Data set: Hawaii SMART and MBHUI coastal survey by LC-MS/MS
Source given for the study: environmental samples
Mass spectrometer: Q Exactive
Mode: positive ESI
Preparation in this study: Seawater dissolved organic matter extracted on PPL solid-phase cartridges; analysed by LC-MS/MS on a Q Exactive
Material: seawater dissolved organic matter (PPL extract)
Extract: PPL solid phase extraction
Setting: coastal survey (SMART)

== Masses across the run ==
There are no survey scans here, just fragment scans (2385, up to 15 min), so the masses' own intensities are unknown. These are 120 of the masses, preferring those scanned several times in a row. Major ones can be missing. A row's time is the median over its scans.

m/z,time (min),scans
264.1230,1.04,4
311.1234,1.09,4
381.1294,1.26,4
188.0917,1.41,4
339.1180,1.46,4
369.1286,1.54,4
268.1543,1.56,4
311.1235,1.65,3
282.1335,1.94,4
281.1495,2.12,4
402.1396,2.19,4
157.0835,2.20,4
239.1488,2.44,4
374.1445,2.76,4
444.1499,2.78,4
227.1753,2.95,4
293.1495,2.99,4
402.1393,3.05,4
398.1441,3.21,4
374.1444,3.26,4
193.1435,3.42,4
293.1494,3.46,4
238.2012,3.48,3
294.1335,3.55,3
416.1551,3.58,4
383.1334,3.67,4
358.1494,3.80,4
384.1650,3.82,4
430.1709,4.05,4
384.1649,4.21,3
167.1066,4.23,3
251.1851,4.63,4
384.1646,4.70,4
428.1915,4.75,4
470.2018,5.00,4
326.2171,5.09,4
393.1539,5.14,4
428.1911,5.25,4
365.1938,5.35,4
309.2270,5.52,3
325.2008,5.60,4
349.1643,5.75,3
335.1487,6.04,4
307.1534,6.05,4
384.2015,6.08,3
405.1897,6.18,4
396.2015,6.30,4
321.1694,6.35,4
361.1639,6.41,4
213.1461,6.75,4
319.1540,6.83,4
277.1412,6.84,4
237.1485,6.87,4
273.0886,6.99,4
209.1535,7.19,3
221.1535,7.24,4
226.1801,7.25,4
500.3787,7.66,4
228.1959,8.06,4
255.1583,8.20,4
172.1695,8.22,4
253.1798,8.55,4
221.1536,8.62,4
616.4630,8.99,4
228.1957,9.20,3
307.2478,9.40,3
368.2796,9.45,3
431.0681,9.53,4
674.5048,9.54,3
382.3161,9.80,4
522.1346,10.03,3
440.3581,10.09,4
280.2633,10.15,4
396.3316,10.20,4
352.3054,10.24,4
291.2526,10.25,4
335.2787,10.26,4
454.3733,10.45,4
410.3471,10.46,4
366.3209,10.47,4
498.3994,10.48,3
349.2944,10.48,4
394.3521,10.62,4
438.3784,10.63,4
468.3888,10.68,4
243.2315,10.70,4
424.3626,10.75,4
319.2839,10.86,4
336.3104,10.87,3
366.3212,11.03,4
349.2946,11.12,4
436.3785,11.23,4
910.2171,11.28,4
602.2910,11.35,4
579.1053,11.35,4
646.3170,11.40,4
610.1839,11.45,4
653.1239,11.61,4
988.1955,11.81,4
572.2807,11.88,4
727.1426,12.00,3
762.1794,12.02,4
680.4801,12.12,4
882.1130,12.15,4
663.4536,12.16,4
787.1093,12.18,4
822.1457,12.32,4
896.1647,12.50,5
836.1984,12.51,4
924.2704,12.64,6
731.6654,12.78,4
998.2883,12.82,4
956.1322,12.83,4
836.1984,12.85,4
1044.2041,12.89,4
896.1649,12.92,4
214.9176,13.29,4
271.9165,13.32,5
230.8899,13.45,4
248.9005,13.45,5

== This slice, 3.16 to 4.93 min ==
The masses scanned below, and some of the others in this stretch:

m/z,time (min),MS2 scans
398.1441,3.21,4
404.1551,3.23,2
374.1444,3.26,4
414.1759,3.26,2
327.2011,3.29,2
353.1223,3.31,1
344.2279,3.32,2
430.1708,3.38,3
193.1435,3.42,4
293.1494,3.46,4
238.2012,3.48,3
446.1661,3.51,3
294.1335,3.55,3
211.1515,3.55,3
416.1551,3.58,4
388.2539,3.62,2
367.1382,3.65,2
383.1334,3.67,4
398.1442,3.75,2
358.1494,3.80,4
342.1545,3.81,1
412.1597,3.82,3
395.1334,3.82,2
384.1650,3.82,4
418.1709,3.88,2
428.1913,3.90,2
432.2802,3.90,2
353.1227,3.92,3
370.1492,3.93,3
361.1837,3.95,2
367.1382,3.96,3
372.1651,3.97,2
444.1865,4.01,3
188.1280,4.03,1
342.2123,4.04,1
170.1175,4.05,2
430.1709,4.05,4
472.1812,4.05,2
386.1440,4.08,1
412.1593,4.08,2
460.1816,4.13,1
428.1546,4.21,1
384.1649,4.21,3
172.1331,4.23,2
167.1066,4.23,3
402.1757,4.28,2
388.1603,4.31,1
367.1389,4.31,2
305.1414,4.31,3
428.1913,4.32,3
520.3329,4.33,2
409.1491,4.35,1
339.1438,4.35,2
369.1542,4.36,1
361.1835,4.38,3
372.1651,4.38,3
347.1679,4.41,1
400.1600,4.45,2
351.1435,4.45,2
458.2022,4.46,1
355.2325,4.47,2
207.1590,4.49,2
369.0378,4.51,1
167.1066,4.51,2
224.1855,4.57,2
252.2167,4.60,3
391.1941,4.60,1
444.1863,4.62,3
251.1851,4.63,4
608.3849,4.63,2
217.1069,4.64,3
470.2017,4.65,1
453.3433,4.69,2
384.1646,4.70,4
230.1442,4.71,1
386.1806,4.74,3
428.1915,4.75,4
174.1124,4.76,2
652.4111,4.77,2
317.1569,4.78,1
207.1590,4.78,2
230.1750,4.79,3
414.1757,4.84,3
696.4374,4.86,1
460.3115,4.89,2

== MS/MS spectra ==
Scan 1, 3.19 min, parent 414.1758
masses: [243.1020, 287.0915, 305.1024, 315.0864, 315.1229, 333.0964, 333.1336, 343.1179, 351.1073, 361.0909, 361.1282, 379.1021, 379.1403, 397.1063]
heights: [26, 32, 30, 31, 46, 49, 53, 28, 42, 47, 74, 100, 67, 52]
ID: Likely formula C19H24O9 ([M+NH4]+, ion C19H28NO9+). Estimated probability 0.96.
Assigned peaks: 379.1403: C19H23O8+ loss of H2O + NH3; 361.1282: C19H21O7+ loss of 2 H2O + NH3; 351.1073: C17H19O8+; 343.1179: C19H19O6+; 333.1336: C18H21O6+; 315.1229: C18H19O5+; 315.0864: C17H15O6+; 305.1024: C16H17O6+; 287.0915: C16H15O5+

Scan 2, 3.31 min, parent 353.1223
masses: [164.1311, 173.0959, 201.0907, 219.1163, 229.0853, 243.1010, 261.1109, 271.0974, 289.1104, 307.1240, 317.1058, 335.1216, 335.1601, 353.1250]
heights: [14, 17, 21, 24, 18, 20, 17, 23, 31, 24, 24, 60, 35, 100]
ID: Likely calcium adduct ion: CaC15H25N2O3S+. Estimated probability 0.66.

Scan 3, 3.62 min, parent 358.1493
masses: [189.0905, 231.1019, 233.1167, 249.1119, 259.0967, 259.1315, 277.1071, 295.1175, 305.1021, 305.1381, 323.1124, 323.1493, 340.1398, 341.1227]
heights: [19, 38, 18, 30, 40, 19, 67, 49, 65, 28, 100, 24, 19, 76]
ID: Likely formula C16H20O8 ([M+NH4]+, ion C16H24NO8+). Estimated probability 0.96.
Assigned peaks: 340.1398: C16H22NO7+ loss of H2O; 305.1021: C16H17O6+ loss of 2 H2O + NH3; 295.1175: C15H19O6+ loss of CH5NO2; 277.1071: C15H17O5+; 259.0967: C15H15O4+; 231.1019: C14H15O3+

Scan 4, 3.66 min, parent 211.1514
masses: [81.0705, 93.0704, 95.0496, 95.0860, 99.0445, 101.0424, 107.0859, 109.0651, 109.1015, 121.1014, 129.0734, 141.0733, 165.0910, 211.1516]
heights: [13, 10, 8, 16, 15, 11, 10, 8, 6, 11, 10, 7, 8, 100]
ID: Composition C13H23S+; not identified further. This scan alone may not settle the call. Estimated probability 0.97.
Assigned peaks: 211.1516: C13H23S+ precursor; 141.0733: C8H13S+ loss of C5H10; 129.0734: C7H13S+ loss of C6H10; 121.1014: C9H13+ loss of C4H10S; 109.1015: C8H13+; 107.0859: C8H11+; 101.0424: C5H9S+; 95.0860: C7H11+; 93.0704: C7H9+; 81.0705: C6H9+

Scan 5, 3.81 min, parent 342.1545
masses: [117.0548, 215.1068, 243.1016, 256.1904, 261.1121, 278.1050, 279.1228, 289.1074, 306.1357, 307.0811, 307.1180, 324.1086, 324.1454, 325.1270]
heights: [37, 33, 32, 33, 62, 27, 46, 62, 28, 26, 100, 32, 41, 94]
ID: Neutral losses: H2O to 324.1454, H2O + NH3 to 307.1180. Low-mass fragments fit 117.0548 C5H9O3+.

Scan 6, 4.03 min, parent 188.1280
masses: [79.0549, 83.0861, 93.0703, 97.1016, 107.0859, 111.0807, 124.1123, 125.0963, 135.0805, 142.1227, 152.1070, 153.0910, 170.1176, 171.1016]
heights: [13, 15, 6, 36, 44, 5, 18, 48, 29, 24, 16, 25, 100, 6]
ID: Tentatively 9-amino-9-oxononanoic acid, NC(=O)CCCCCCCC(=O)O (C9H17NO3, [M+H]+). Estimated probability 0.53. Likely class: Fatty Acyls.
Ranked candidates for C9H17NO3 [M+H]+: 53% 9-amino-9-oxononanoic acid, NC(=O)CCCCCCCC(=O)O; 7% 8-amino-7-oxononanoic acid, CC(N)C(=O)CCCCCC(=O)O; 5% 8-amino-2-methyl-8-oxooctanoic acid, CC(CCCCCC(N)=O)C(=O)O; 35% something else
Assigned peaks: 171.1016: C9H15O3+ loss of NH3; 170.1176: C9H16NO2+ loss of H2O; 153.0910: C9H13O2+ loss of H2O + NH3; 152.1070: C9H14NO+ loss of 2 H2O; 142.1227: C8H16NO+ loss of CH2O2; 135.0805: C9H11O+ loss of 2 H2O + NH3; 125.0963: C8H13O+ loss of CH5NO2; 124.1123: C8H14N+ loss of CH2O2 + H2O; 111.0807: C7H11O+ loss of C2H7NO2; 107.0859: C8H11+; 97.1016: C7H13+ loss of C2H5NO3; 93.0703: C7H9+; 83.0861: C6H11+; 79.0549: C6H7+

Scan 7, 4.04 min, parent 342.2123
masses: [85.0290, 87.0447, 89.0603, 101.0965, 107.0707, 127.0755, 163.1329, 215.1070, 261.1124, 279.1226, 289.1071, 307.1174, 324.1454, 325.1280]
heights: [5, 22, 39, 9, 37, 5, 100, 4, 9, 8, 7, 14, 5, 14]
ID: Tentatively CCCCOCCOCCOC1OC(CO)C(O)C(O)C1O or a related isomer (C14H28O8, [M+NH4]+). Estimated probability 0.55.
Assigned peaks: 163.1329: C8H19O3+; 127.0755: C7H11O2+; 107.0707: C4H11O3+; 101.0965: C6H13O+; 89.0603: C4H9O2+; 87.0447: C4H7O2+; 85.0290: C4H5O2+

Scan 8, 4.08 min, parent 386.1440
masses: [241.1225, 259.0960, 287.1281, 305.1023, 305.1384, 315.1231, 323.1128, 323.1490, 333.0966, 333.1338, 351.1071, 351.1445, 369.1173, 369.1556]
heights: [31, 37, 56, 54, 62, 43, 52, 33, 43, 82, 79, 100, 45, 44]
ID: Likely formula C17H20O9 ([M+NH4]+, ion C17H24NO9+).

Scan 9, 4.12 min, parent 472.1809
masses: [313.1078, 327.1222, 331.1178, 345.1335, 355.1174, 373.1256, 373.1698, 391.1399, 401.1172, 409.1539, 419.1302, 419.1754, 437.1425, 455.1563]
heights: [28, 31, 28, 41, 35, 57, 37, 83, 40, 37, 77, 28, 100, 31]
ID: Composition C21H30NO11+; not identified further.

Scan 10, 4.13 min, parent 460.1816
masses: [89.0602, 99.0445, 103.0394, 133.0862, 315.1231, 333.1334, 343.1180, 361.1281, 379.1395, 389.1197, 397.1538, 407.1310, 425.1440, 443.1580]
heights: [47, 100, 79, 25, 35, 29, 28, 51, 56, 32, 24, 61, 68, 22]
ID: Likely formula C20H26O11 ([M+NH4]+, ion C20H30NO11+). Estimated probability 0.89.
Assigned peaks: 379.1395: C19H23O8+; 361.1281: C19H21O7+; 343.1180: C19H19O6+; 333.1334: C18H21O6+; 315.1231: C18H19O5+; 133.0862: C6H13O3+; 103.0394: C4H7O3+; 99.0445: C5H7O2+; 89.0602: C4H9O2+

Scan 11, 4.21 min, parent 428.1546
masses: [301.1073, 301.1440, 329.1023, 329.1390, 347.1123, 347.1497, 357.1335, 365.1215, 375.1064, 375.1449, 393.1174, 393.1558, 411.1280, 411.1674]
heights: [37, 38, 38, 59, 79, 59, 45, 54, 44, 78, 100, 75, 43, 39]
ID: Likely formula C19H22O10 ([M+NH4]+, ion C19H26NO10+).

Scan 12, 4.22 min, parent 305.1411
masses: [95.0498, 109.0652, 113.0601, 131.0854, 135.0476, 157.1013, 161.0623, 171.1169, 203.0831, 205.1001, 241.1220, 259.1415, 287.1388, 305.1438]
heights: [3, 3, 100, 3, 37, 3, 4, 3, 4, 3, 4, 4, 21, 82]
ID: Best ion formula, uncertain: C14H25O5S+. Estimated probability 0.76.
Assigned peaks: 305.1438: C14H25O5S+ precursor; 135.0476: C5H11O2S+; 113.0601: C6H9O2+

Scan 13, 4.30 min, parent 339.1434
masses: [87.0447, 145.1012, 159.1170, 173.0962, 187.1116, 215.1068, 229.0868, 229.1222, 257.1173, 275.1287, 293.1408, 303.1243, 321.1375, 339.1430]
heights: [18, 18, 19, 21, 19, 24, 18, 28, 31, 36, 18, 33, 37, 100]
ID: Likely formula C17H22O7 ([M+H]+, ion C17H23O7+). Estimated probability 0.93.
Assigned peaks: 339.1430: C17H23O7+ precursor; 303.1243: C17H19O5+ loss of 2 H2O; 275.1287: C16H19O4+ loss of CH2O2 + H2O; 257.1173: C16H17O3+; 229.1222: C15H17O2+; 229.0868: C14H13O3+; 215.1068: C14H15O2+; 187.1116: C13H15O+; 173.0962: C12H13O+; 159.1170: C12H15+; 145.1012: C11H13+; 87.0447: C4H7O2+

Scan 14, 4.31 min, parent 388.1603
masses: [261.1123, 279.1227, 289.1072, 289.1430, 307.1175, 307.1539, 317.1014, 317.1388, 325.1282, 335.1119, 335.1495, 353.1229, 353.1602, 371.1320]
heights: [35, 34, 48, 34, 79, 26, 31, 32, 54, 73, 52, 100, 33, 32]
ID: Likely formula C17H22O9 ([M+NH4]+, ion C17H26NO9+).

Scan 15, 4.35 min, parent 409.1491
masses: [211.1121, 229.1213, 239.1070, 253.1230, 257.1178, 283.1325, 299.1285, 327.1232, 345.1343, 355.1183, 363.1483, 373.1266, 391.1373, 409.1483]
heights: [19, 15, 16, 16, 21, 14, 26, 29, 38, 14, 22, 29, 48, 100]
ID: Composition C20H25O9+; not identified further. Estimated probability 1.00.
Assigned peaks: 409.1483: C20H25O9+ precursor; 355.1183: C20H19O6+ loss of 3 H2O; 345.1343: C19H21O6+ loss of CH2O2 + H2O; 327.1232: C19H19O5+; 299.1285: C18H19O4+; 257.1178: C16H17O3+; 253.1230: C17H17O2+; 239.1070: C16H15O2+; 211.1121: C15H15O+

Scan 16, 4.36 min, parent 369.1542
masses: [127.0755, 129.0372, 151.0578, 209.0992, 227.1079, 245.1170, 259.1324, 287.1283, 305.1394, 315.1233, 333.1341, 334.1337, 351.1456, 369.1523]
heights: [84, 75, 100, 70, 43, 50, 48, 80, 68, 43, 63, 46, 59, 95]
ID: Composition C18H25O8+; not identified further. Another ion of the same compound would help confirm this. Estimated probability 0.97.
Assigned peaks: 369.1523: C18H25O8+ precursor; 351.1456: C18H23O7+ loss of H2O; 333.1341: C18H21O6+ loss of 2 H2O; 315.1233: C18H19O5+ loss of 3 H2O; 305.1394: C17H21O5+ loss of CH2O2 + H2O; 287.1283: C17H19O4+; 227.1079: C15H15O2+; 127.0755: C7H11O2+

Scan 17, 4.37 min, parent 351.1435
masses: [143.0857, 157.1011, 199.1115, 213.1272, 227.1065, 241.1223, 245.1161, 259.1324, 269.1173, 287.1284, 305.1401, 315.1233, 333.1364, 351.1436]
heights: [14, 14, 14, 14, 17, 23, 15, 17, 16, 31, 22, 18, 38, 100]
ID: Likely formula C18H22O7 ([M+H]+, ion C18H23O7+). Estimated probability 0.92.
Ranked candidates for C18H22O7 [M+H]+: 6% CCc1oc(=O)cc2c1CC1OC(=O)C3(C)C(O)C(O)C(O)C2(C)C13; 4% CC1C(=O)OC2CC34C5CC(C(C)(C)C)C3C(=O)OC4(C(=O)O5)C21O; 90% something else
Assigned peaks: 351.1436: C18H23O7+ precursor; 315.1233: C18H19O5+ loss of 2 H2O; 305.1401: C17H21O5+ loss of CH2O2; 287.1284: C17H19O4+ loss of CH2O2 + H2O; 269.1173: C17H17O3+; 241.1223: C16H17O2+; 227.1065: C15H15O2+; 213.1272: C15H17O+; 199.1115: C14H15O+; 157.1011: C12H13+; 143.0857: C11H11+

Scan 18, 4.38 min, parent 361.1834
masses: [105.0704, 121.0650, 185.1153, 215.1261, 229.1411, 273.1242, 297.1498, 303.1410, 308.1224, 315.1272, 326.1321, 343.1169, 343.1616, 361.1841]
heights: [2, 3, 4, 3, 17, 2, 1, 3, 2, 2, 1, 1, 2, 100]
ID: Best ion formula, uncertain: C15H30NaO8+. Another ion of the same compound would help confirm this. Estimated probability 0.69.
Assigned peaks: 361.1841: C15H30NaO8+ precursor; 229.1411: C10H22NaO4+; 215.1261: C9H20NaO4+; 185.1153: C8H18NaO3+; 121.0650: C8H9O+; 105.0704: C8H9+

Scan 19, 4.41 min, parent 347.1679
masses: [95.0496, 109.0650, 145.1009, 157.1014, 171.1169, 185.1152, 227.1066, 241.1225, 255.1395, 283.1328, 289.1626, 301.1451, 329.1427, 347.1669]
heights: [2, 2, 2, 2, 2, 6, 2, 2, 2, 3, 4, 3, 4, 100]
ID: Best ion formula, uncertain: C14H28NaO8+. Another ion of the same compound would help confirm this. Estimated probability 0.63.
Assigned peaks: 347.1669: C14H28NaO8+ precursor; 289.1626: C12H26NaO6+ loss of C2H2O2; 185.1152: C8H18NaO3+; 171.1169: C13H15+; 157.1014: C12H13+; 145.1009: C11H13+; 109.0650: C7H9O+; 95.0496: C6H7O+

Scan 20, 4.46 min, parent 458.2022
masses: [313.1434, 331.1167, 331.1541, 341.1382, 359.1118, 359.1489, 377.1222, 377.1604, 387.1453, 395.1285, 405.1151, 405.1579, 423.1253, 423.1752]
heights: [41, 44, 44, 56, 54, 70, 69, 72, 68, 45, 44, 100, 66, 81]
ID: Likely formula C21H28O10 ([M+NH4]+, ion C21H32NO10+).

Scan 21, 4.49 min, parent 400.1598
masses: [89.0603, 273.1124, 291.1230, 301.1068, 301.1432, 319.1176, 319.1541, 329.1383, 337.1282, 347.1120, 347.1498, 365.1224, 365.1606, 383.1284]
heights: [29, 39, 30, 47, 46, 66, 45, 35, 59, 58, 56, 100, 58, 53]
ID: Likely formula C18H22O9 ([M+NH4]+, ion C18H26NO9+).

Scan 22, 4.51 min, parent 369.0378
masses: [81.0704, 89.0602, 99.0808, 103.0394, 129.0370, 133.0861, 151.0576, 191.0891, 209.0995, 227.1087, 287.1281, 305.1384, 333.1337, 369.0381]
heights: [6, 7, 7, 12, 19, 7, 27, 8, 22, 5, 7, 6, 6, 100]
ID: Formula candidates: C16H18O4PS2+, score 0.77. The first would be C16H17O4PS2 as [M+H]+. If C16H18O4PS2+: fragment formulas: 191.0891 C12H15S+, 151.0576 C9H11S+, 129.0370 C6H9OS+, 99.0808 C6H11O+, 81.0704 C6H9+.

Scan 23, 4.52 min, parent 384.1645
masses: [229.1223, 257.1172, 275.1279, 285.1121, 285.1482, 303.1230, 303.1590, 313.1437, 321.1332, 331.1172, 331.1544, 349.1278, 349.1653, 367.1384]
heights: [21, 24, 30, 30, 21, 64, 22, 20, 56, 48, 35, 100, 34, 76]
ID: Likely formula C18H22O8 ([M+NH4]+, ion C18H26NO8+).

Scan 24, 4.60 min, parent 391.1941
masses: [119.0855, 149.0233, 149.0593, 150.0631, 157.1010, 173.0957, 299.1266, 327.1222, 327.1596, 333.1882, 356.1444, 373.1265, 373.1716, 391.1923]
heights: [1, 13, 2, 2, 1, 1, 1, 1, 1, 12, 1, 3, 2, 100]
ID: Likely calcium adduct ion: CaC16H35N2O4S+. Estimated probability 0.50.

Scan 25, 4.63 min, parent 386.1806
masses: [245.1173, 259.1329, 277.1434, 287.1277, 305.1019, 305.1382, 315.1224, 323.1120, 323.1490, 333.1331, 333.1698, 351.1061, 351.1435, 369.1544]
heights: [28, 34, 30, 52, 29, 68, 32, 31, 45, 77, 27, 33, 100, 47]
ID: Likely formula C18H24O8 ([M+NH4]+, ion C18H28NO8+). Estimated probability 0.96.
Assigned peaks: 369.1544: C18H25O8+ loss of NH3; 333.1331: C18H21O6+ loss of 2 H2O + NH3; 323.1490: C17H23O6+ loss of CH5NO2; 305.1019: C16H17O6+; 287.1277: C17H19O4+; 277.1434: C16H21O4+; 259.1329: C16H19O3+; 245.1173: C15H17O3+

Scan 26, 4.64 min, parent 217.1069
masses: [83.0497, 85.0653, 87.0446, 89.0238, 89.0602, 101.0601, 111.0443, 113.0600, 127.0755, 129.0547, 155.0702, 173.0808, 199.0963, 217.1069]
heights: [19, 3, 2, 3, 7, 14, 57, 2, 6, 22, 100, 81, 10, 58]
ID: Tentatively Lactone G (AA-DEG), O=C1CCCCC(=O)OCCOCCO1 (C10H16O5, [M+H]+). Estimated probability 0.63.
Ranked candidates for C10H16O5 [M+H]+: 63% Lactone G (AA-DEG), O=C1CCCCC(=O)OCCOCCO1; 37% something else
Assigned peaks: 217.1069: C10H17O5+ precursor; 199.0963: C10H15O4+ loss of H2O; 173.0808: C8H13O4+ loss of C2H4O; 155.0702: C8H11O3+ loss of C2H6O2; 129.0547: C6H9O3+ loss of C4H8O2; 127.0755: C7H11O2+ loss of C3H6O3; 111.0443: C6H7O2+; 101.0601: C5H9O2+; 89.0602: C4H9O2+; 83.0497: C5H7O+

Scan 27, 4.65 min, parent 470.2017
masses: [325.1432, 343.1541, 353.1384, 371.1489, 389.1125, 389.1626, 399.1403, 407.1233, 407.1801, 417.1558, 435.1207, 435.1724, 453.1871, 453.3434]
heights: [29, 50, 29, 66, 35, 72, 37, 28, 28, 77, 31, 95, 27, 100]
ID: Composition C22H32NO10+; not identified further.

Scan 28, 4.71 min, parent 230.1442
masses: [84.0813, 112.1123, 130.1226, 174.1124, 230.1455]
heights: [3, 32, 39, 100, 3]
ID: No confident match or formula.

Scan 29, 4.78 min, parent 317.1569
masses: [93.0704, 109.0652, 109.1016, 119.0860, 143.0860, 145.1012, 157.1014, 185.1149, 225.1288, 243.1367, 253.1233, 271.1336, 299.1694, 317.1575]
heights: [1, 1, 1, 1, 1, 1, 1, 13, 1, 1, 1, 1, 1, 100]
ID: Best ion formula, uncertain: C13H26NaO7+. Another ion of the same compound would help confirm this. Estimated probability 0.83.
Assigned peaks: 317.1575: C13H26NaO7+ precursor; 185.1149: C8H18NaO3+; 157.1014: C12H13+; 145.1012: C11H13+; 143.0860: C11H11+; 119.0860: C9H11+; 109.1016: C8H13+; 109.0652: C7H9O+; 93.0704: C7H9+

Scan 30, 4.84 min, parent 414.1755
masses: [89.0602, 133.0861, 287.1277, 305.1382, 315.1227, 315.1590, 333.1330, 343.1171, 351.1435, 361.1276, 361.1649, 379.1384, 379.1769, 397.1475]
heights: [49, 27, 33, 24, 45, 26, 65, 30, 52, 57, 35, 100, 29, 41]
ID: Likely formula C19H24O9 ([M+NH4]+, ion C19H28NO9+).

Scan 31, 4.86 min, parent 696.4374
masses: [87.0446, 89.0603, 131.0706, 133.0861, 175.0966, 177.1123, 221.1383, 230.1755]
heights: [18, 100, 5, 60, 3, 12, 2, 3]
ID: Likely HO-PEG15-OH, OCCOCCOCCOCCOCCOCCOCCOCCOCCOCCOCCOCCOCCOCCOCCO (C30H62O16, [M+NH4]+). Estimated probability 0.89. Likely class: Organooxygen compounds.
Ranked candidates for C30H62O16 [M+NH4]+: 89% HO-PEG15-OH, OCCOCCOCCOCCOCCOCCOCCOCCOCCOCCOCCOCCOCCOCCOCCO; 11% something else
Assigned peaks: 177.1123: C8H17O4+; 133.0861: C6H13O3+; 131.0706: C6H11O3+; 89.0603: C4H9O2+; 87.0446: C4H7O2+

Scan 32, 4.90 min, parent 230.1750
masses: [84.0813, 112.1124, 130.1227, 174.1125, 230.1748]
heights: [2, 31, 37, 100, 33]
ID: Likely Icaridin, CCC(C)OC(=O)N1CCCCC1CCO (C12H23NO3, [M+H]+). Estimated probability 0.81. Likely class: Piperidines.
Ranked candidates for C12H23NO3 [M+H]+: 81% Icaridin, CCC(C)OC(=O)N1CCCCC1CCO; 19% something else
Assigned peaks: 230.1748: C12H24NO3+ precursor; 174.1125: C8H16NO3+ loss of C4H8; 130.1227: C7H16NO+; 112.1124: C7H14N+

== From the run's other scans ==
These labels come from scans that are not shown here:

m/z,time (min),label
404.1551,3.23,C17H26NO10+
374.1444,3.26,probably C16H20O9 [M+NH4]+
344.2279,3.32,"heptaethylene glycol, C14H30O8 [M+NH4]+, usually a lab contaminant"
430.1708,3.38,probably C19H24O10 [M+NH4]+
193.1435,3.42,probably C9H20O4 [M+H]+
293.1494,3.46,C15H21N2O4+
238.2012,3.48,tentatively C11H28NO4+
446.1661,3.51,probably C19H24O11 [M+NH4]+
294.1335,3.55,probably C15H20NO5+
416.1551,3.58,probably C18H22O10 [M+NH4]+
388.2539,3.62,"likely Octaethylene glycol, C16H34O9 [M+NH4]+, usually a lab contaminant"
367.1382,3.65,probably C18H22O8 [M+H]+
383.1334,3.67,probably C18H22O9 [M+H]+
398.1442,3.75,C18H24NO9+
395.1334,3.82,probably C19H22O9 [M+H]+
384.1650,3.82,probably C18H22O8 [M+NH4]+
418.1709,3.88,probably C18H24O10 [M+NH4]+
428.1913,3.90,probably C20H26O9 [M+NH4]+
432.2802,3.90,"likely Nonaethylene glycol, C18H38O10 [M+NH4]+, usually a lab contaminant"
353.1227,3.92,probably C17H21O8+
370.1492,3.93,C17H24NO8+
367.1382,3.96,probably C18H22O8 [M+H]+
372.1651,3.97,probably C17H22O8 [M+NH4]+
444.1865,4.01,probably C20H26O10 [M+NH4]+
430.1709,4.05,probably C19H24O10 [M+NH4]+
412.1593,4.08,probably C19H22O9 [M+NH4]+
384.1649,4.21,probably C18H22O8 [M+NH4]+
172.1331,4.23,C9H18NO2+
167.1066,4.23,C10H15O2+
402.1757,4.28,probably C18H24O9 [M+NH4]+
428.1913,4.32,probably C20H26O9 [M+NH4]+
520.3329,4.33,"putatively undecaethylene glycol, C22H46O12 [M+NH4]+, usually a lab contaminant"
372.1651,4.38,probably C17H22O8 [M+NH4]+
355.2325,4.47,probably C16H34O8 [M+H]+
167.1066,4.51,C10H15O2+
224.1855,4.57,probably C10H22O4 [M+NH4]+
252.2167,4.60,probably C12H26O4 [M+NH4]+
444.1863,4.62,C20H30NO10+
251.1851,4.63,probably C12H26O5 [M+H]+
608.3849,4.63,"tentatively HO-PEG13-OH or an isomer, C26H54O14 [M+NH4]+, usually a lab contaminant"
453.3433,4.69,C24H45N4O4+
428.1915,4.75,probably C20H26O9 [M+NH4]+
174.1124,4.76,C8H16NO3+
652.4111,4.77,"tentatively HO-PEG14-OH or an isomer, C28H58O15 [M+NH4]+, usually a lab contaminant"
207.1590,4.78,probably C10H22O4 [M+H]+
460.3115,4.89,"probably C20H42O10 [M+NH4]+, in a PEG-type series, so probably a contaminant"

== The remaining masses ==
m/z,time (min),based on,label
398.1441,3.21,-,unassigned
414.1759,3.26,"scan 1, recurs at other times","probably C19H24O9 [M+NH4]+ (perhaps background, or a peak's tail)"
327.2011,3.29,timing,"probably [M+H]+ of the molecule that gives 344.2279 (heptaethylene glycol), usually a lab contaminant"
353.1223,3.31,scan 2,probably a calcium adduct ion
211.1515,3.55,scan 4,probably C13H23S+
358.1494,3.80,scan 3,probably C16H20O8 [M+NH4]+
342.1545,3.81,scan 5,unassigned
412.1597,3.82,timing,probably [M+NH4]+ of the molecule that gives 395.1334 (C19H22O9)
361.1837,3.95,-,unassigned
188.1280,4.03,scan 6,"tentatively 9-amino-9-oxononanoic acid, C9H17NO3 [M+H]+"
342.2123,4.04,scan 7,"tentatively CCCCOCCOCCOC1OC(CO)C(O)C(O)C1O or an isomer, C14H28O8 [M+NH4]+, usually a lab contaminant"
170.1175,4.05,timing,probably [M+H-H2O]+ of the molecule that gives 188.1280 (tentatively 9-amino-9-oxononanoic acid)
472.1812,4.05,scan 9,probably C21H30NO11+
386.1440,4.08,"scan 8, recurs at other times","probably C17H20O9 [M+NH4]+ (perhaps background, or a peak's tail)"
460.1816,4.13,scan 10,probably C20H26O11 [M+NH4]+
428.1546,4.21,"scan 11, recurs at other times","probably C19H22O10 [M+NH4]+ (perhaps background, or a peak's tail)"
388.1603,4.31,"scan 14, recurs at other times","probably C17H22O9 [M+NH4]+ (perhaps background, or a peak's tail)"
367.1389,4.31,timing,probably [M+H-H2O]+ of the molecule that gives 402.1757 (C18H24O9)
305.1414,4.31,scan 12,tentatively C14H25O5S+
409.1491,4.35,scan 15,C20H25O9+
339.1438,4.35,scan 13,probably C17H22O7 [M+H]+
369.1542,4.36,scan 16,probably C18H25O8+
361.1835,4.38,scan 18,tentatively C15H30NaO8+
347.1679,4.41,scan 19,tentatively C14H28NaO8+
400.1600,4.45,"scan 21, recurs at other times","probably C18H22O9 [M+NH4]+ (perhaps background, or a peak's tail)"
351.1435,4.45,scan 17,probably C18H22O7 [M+H]+
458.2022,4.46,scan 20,probably C21H28O10 [M+NH4]+
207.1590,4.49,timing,probably [M+H]+ of the molecule that gives 224.1855 (C10H22O4)
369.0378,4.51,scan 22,unassigned
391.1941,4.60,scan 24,probably a calcium adduct ion
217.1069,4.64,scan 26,"tentatively Lactone G (AA-DEG), C10H16O5 [M+H]+, usually a lab contaminant"
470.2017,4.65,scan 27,probably C22H32NO10+
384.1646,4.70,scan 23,probably C18H22O8 [M+NH4]+
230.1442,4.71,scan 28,unassigned
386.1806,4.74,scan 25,probably C18H24O8 [M+NH4]+
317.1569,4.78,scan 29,tentatively C13H26NaO7+
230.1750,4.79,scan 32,"likely Icaridin, C12H23NO3 [M+H]+"
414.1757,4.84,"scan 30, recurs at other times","probably C19H24O9 [M+NH4]+ (perhaps background, or a peak's tail)"
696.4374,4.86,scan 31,"likely HO-PEG15-OH, C30H62O16 [M+NH4]+, usually a lab contaminant"

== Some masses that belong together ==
- At 3.32 min, 2 masses probably come from one molecule, heptaethylene glycol (C14H30O8), usually a lab contaminant: 344.2279 [M+NH4]+ and 327.2011 [M+H]+.
- At 3.82 min, 2 masses probably come from one molecule, C19H22O9: 395.1334 [M+H]+ and 412.1597 [M+NH4]+.
- At 4.03 min, 2 masses probably come from one molecule, tentatively 9-amino-9-oxononanoic acid (C9H17NO3): 188.1280 [M+H]+ and 170.1175 [M+H-H2O]+.
- At 4.28 min, 2 masses probably come from one molecule, C18H24O9: 402.1757 [M+NH4]+ and 367.1389 [M+H-H2O]+.
- At 4.57 min, 2 masses probably come from one molecule, C10H22O4: 224.1855 [M+NH4]+ and 207.1590 [M+H]+.